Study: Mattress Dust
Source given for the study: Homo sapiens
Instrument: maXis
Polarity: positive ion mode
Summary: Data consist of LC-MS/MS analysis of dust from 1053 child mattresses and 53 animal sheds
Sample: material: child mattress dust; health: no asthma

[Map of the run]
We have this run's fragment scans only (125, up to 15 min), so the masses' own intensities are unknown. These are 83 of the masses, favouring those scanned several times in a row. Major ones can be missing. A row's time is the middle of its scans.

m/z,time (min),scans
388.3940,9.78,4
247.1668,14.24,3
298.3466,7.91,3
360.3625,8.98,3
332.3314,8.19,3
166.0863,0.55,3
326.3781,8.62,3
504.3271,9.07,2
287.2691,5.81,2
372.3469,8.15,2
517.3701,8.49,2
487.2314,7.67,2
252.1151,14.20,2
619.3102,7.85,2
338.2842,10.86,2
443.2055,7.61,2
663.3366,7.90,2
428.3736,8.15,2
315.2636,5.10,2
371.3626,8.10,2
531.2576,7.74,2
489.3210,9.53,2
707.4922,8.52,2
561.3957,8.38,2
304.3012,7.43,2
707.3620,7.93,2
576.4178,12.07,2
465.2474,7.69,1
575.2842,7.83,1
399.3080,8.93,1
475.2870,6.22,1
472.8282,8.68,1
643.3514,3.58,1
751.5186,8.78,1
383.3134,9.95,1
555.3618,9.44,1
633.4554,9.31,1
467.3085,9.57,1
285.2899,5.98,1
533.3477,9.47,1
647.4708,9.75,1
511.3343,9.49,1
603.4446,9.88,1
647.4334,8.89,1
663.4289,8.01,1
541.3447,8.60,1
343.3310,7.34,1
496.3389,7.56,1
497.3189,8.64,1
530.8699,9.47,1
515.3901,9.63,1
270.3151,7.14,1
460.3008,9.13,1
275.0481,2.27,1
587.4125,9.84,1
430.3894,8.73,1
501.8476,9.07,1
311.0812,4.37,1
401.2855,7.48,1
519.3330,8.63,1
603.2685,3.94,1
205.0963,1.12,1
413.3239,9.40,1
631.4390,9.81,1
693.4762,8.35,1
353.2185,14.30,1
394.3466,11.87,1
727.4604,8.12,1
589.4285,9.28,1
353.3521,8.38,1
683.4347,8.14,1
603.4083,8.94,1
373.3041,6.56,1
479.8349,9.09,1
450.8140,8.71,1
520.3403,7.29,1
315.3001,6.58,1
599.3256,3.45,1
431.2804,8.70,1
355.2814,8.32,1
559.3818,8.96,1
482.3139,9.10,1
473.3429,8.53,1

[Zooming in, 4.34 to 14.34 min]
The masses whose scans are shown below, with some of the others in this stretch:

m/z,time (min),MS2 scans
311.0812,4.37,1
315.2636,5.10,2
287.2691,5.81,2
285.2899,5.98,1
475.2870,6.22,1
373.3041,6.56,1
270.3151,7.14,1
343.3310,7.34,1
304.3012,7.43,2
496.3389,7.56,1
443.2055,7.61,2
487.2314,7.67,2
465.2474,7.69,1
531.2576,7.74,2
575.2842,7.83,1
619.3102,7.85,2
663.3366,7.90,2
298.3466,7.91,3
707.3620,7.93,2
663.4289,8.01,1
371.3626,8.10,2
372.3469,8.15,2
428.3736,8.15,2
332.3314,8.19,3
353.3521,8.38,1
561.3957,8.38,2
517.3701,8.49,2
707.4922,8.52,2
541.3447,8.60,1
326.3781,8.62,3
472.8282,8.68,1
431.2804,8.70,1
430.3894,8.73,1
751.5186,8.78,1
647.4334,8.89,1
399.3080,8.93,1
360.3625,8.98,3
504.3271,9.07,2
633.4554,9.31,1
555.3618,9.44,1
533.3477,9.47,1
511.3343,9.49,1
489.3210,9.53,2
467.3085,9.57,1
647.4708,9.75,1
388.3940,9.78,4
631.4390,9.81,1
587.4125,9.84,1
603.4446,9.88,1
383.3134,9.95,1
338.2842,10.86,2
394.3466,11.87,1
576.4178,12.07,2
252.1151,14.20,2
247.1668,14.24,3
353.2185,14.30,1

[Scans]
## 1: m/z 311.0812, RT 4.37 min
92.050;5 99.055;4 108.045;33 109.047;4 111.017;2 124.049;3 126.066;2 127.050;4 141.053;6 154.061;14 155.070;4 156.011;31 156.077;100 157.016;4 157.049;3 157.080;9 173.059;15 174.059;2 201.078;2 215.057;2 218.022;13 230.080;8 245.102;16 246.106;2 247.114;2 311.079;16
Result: [M+H]+ of C12H14N4O4S, probably Sulfadimethoxine, COc1cc(NS(=O)(=O)c2ccc(N)cc2)nc(OC)n1. Estimated probability 0.78. Likely class: Benzene and substituted derivatives.
Possible structures for C12H14N4O4S [M+H]+ (probability): Sulfadimethoxine, COc1cc(NS(=O)(=O)c2ccc(N)cc2)nc(OC)n1 (0.78); sulphamoprine, COc1cc(OC)nc(NS(=O)(=O)c2ccc(N)cc2)n1 (0.09); Sulfadoxine, COc1ncnc(NS(=O)(=O)c2ccc(N)cc2)c1OC (0.05); none of these (0.08)
Annotated peaks: 311.079 = C12H15N4O4S+ (precursor); 245.102 = C12H13N4O2+ loss of H2O2S; 156.077 = C6H10N3O2+ from *Nc1cc(OC)nc(OC)n1; 156.011 = C6H6NO2S+ from *S(=O)(=O)c1ccc(N)cc1; 155.070 = C8H11O3+; 154.061 = C6H8N3O2+ from *Nc1cc(OC)nc(OC)n1; 127.050 = C5H7N2O2+; 108.045 = C6H6NO+; 92.050 = C6H6N+ from *c1ccc(N)cc1

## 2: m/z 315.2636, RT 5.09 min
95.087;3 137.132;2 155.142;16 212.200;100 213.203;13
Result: Tentatively 2-[3-(decanoylamino)propyl-dimethylazaniumyl]acetate, CCCCCCCCCC(=O)NCCC[N+](C)(C)CC(=O)[O-] (C17H34N2O3, [M+H]+). Estimated probability 0.54.
Possible structures for C17H34N2O3 [M+H]+ (probability): 2-[3-(decanoylamino)propyl-dimethylazaniumyl]acetate, CCCCCCCCCC(=O)NCCC[N+](C)(C)CC(=O)[O-] (0.54); none of these (0.46)
Annotated peaks: 212.200 = C13H26NO+; 155.142 = C10H19O+

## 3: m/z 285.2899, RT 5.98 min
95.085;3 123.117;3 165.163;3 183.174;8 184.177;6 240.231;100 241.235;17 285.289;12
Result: [M+H]+ of C17H36N2O; probably N-[3-(Dimethylamino)propyl]dodecanamide, CCCCCCCCCCCC(=O)NCCCN(C)C or a near isomer. Estimated probability 0.90.
Annotated peaks: 285.289 = C17H37N2O+ (precursor); 240.231 = C15H30NO+ loss of C2H7N; 183.174 = C12H23O+

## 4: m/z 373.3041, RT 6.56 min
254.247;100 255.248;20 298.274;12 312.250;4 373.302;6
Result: Tentatively CCCCCCCCCCCCCC(=O)NCCN(CCO)CC(=O)O or a related isomer (C20H40N2O4, [M+H]+). Estimated probability 0.62. Likely class: Carboxylic acids and derivatives.
Annotated peaks: 373.302 = C20H41N2O4+ (precursor); 312.250 = C18H34NO3+ loss of C2H7NO; 298.274 = C18H36NO2+ loss of C2H5NO2; 254.247 = C16H32NO+

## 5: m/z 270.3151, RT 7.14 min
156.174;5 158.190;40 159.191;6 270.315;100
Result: [M]+ of C18H40N, probably Dimethyldioctylammonium, CCCCCCCC[N+](C)(C)CCCCCCCC. Estimated probability 0.83. Likely class: Organonitrogen compounds.
Possible structures for C18H40N [M]+ (probability): Dimethyldioctylammonium, CCCCCCCC[N+](C)(C)CCCCCCCC (0.83); none of these (0.17)
Annotated peaks: 270.315 = C18H40N+ (precursor); 158.190 = C10H24N+; 156.174 = C10H22N+

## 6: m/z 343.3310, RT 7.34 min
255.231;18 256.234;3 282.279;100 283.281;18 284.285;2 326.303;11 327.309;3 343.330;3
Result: C20H43N2O2+; most likely C20H42N2O2 as [M+H]+. No structure assigned. Estimated probability 0.99.
Annotated peaks: 343.330 = C20H43N2O2+ (precursor); 326.303 = C20H40NO2+ loss of NH3; 282.279 = C18H36NO+ loss of C2H7NO; 255.231 = C16H31O2+ loss of C4H12N2

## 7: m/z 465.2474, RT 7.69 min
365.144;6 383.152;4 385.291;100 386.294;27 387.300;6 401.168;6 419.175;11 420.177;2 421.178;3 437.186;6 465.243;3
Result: Tentatively CCCCCCCCCCCCOCCOCCOCCOCCOS(=O)(=O)O or a related isomer (C20H42O8S, [M+Na]+). Estimated probability 0.66.
Annotated peaks: 385.291 = C20H42NaO5+ loss of SO3

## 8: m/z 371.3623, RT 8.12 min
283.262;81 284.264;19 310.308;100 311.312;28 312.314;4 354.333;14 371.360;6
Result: C22H47N2O2+; most likely C22H46N2O2 as [M+H]+. No structure assigned. Estimated probability 0.98.
Annotated peaks: 371.360 = C22H47N2O2+ (precursor); 354.333 = C22H44NO2+ loss of NH3; 310.308 = C20H40NO+ loss of C2H7NO; 283.262 = C18H35O2+ loss of C4H12N2

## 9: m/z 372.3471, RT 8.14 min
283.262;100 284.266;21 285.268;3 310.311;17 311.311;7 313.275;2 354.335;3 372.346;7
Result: C22H46NO3+; most likely C22H45NO3 as [M+H]+. No structure assigned. Estimated probability 0.82.
Possible structures for C22H46NO3 [M]+ (probability): 2-hexadecanoyloxyethyl-(2-hydroxyethyl)-dimethylazanium, CCCCCCCCCCCCCCCC(=O)OCC[N+](C)(C)CCO (0.11); none of these (0.89)
Annotated peaks: 372.346 = C22H46NO3+ (precursor); 310.311 = C20H40NO+ loss of C2H6O2; 283.262 = C18H35O2+ loss of C4H11NO

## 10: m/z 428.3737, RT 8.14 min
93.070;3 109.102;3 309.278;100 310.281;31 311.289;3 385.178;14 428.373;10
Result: Tentatively CCCCCCCCC=CCCCCCCCC(=O)OCC[N+](C)(CCO)CCO or a related isomer (C25H50NO4, [M]+). Estimated probability 0.59.
Annotated peaks: 428.373 = C25H50NO4+ (precursor); 309.278 = C20H37O2+

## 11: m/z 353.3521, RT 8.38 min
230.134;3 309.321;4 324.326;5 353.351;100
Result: Ion formula C22H45N2O+; adduct and structure open. This scan alone may not settle the call.

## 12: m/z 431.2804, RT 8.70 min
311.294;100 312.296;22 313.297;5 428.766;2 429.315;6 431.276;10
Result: Ion formula C26H39O5+; adduct and structure open. This scan alone may not settle the call.

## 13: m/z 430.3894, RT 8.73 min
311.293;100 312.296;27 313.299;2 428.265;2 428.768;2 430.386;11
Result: Tentatively bis(2-hydroxyethyl)-methyl-(2-octadecanoyloxyethyl)azanium, CCCCCCCCCCCCCCCCCC(=O)OCC[N+](C)(CCO)CCO or a related isomer (C25H52NO4, [M]+). Estimated probability 0.62.
Annotated peaks: 430.386 = C25H52NO4+ (precursor); 311.293 = C20H39O2+

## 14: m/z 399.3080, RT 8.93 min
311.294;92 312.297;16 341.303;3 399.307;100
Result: Tentatively 2-[2-[2-(2-tridecan-7-yloxyethoxy)ethoxy]ethoxy]ethanol, CCCCCCC(CCCCCC)OCCOCCOCCOCCO or a related isomer (C21H44O5, [M+Na]+). Estimated probability 0.51. Likely class: Organooxygen compounds. Another ion of the same compound would help confirm this.
Annotated peaks: 399.307 = C21H44NaO5+ (precursor); 311.294 = C20H39O2+

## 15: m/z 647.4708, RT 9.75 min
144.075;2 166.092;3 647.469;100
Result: Best ion formula, uncertain: C33H68NaO10+. Another ion of the same compound would help confirm this.

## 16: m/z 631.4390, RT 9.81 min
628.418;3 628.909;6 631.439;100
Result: Ion formula C32H64NaO10+; adduct and structure open. Another ion of the same compound would help confirm this.

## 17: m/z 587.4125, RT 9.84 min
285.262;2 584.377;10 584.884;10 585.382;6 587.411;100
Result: Ion formula C30H60NaO9+; adduct and structure open. Another ion of the same compound would help confirm this.

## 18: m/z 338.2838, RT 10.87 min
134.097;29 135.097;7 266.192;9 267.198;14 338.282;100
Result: [M+H]+ of C24H35N, probably CC(C)(C)CC(C)(C)c1ccc(Nc2ccc(C(C)(C)C)cc2)cc1. Estimated probability 0.75. Likely class: Benzene and substituted derivatives.
Possible structures for C24H35N [M+H]+ (probability): CC(C)(C)CC(C)(C)c1ccc(Nc2ccc(C(C)(C)C)cc2)cc1 (0.75); none of these (0.25)
Annotated peaks: 338.282 = C24H36N+ (precursor); 266.192 = C19H24N+ from *C(C)(C)c1ccc(Nc2ccc(C(C)(C)C)cc2)cc1; 134.097 = C9H12N+

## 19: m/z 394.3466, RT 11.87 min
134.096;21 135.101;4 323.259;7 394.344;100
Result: Tentatively DODPA, CC(C)(C)CC(C)(C)c1ccc(Nc2ccc(C(C)(C)CC(C)(C)C)cc2)cc1 (C28H43N, [M+H]+). Estimated probability 0.57. Likely class: Benzene and substituted derivatives.
Possible structures for C28H43N [M+H]+ (probability): DODPA, CC(C)(C)CC(C)(C)c1ccc(Nc2ccc(C(C)(C)CC(C)(C)C)cc2)cc1 (0.57); CCCCCC(C)(C)c1ccc(Nc2ccc(C(C)(C)CCCCC)cc2)cc1 (0.05); CCC(C)(C)C(C)(C)c1ccc(Nc2ccc(C(C)(C)C(C)(C)CC)cc2)cc1 (0.05); none of these (0.33)
Annotated peaks: 394.344 = C28H44N+ (precursor); 134.096 = C9H12N+

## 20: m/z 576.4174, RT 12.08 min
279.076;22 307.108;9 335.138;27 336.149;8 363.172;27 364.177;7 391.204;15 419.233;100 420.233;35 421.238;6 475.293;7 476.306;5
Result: Ranked ion formulas (unconfirmed): C34H59NO4P+ 0.12.

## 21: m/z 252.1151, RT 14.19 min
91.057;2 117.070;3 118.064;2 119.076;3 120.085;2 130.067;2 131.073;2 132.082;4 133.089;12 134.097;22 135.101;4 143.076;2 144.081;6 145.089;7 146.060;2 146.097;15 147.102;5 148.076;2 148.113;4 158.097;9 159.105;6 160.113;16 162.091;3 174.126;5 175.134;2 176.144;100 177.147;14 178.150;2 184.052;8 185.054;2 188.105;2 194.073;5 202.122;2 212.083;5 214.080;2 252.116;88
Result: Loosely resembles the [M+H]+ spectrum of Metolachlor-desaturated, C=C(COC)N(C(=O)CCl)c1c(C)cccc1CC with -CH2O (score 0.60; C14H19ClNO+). Ranked ion formulas (unconfirmed): C14H19ClNO+ 0.31.

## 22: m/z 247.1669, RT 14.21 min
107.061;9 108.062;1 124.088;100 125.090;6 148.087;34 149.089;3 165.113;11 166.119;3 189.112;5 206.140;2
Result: Best ion formula, uncertain: C12H19N6+. Estimated probability 0.74.
Annotated peaks: 189.112 = C10H13N4+ loss of C2H6N2; 165.113 = C8H13N4+ loss of C4H6N2; 148.087 = C8H10N3+ loss of C4H9N3; 124.088 = C6H10N3+; 107.061 = C6H7N2+

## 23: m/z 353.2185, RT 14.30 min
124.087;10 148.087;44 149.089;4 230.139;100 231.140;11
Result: Ranked ion formulas (unconfirmed): C17H29N4O4+ 0.18.

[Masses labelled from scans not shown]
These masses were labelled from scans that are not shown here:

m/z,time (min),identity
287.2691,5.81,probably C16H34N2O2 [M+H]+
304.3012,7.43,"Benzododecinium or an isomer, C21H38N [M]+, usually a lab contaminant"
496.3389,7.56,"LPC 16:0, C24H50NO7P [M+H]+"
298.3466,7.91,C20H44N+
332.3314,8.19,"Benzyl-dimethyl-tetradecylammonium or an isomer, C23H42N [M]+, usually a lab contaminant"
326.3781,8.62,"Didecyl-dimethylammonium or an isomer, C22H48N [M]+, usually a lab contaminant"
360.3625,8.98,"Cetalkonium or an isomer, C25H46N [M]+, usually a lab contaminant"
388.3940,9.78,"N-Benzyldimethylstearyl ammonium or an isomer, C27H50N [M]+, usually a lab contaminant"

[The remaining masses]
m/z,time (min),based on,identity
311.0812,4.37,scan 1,"likely Sulfadimethoxine, C12H14N4O4S [M+H]+, often an added standard"
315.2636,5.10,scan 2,"tentatively 2-[3-(decanoylamino)propyl-dimethylazaniumyl]acetate, C17H34N2O3 [M+H]+, usually a lab contaminant"
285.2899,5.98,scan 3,"likely N-[3-(Dimethylamino)propyl]dodecanamide or an isomer, C17H36N2O [M+H]+, usually a lab contaminant"
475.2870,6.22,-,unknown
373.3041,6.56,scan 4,"tentatively CCCCCCCCCCCCCC(=O)NCCN(CCO)CC(=O)O or an isomer, C20H40N2O4 [M+H]+, usually a lab contaminant"
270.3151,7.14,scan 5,"likely Dimethyldioctylammonium, C18H40N [M]+, usually a lab contaminant"
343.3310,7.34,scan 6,probably C20H42N2O2 [M+H]+
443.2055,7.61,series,"probably a PEG-type polymer or detergent, in a series 44.026 Da apart in neutral mass"
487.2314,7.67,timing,"probably [M+2Na-H]+ of the molecule that gives 465.2474 (tentatively CCCCCCCCCCCCOCCOCCOCCOCCOS(=O)(=O)O or an isomer), usually a lab contaminant"
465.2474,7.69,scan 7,"tentatively CCCCCCCCCCCCOCCOCCOCCOCCOS(=O)(=O)O or an isomer, C20H42O8S [M+Na]+, usually a lab contaminant"
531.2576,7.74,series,"probably a PEG-type polymer or detergent, in a series 44.026 Da apart in neutral mass"
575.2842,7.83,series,"probably a PEG-type polymer or detergent, in a series 44.026 Da apart in neutral mass"
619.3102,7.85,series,"probably a PEG-type polymer or detergent, in a series 44.026 Da apart in neutral mass"
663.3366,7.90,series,"probably a PEG-type polymer or detergent, in a series 44.026 Da apart in neutral mass"
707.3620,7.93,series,"probably a PEG-type polymer or detergent, in a series 44.026 Da apart in neutral mass"
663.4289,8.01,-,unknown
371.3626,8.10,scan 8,probably C22H46N2O2 [M+H]+
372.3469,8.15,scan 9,probably C22H45NO3 [M+H]+
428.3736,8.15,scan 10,"tentatively CCCCCCCCC=CCCCCCCCC(=O)OCC[N+](C)(CCO)CCO or an isomer, C25H50NO4 [M]+, usually a lab contaminant"
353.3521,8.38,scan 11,probably C22H45N2O+
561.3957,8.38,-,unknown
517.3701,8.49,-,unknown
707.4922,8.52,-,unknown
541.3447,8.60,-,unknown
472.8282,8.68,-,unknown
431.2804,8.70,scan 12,probably C26H39O5+
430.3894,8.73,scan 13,"tentatively bis(2-hydroxyethyl)-methyl-(2-octadecanoyloxyethyl)azanium or an isomer, C25H52NO4 [M]+, usually a lab contaminant"
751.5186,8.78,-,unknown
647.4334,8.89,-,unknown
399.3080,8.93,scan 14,"tentatively 2-[2-[2-(2-tridecan-7-yloxyethoxy)ethoxy]ethoxy]ethanol or an isomer, C21H44O5 [M+Na]+, usually a lab contaminant"
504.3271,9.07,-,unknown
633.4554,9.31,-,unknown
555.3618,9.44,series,"probably a PEG-type polymer or detergent, in a series 44.026 Da apart in neutral mass"
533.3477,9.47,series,"probably a PEG-type polymer or detergent, in a series 44.026 Da apart in neutral mass"
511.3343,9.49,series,"probably a PEG-type polymer or detergent, in a series 44.026 Da apart in neutral mass"
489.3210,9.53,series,"probably a PEG-type polymer or detergent, in a series 44.026 Da apart in neutral mass"
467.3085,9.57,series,"probably a PEG-type polymer or detergent, in a series 44.026 Da apart in neutral mass"
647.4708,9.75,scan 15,tentatively C33H68NaO10+
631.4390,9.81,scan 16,probably C32H64NaO10+
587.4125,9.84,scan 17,probably C30H60NaO9+
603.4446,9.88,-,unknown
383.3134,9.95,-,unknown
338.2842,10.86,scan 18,"likely CC(C)(C)CC(C)(C)c1ccc(Nc2ccc(C(C)(C)C)cc2)cc1, C24H35N [M+H]+, usually a lab contaminant"
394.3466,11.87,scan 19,"tentatively DODPA, C28H43N [M+H]+, usually a lab contaminant"
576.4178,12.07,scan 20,unknown
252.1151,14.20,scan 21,unknown
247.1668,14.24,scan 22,tentatively C12H19N6+
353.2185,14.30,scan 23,unknown

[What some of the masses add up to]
- At 7.69 min, 2 masses probably come from one molecule, tentatively CCCCCCCCCCCCOCCOCCOCCOCCOS(=O)(=O)O or an isomer (C20H42O8S), usually a lab contaminant: 465.2474 [M+Na]+ and 487.2314 [M+2Na-H]+.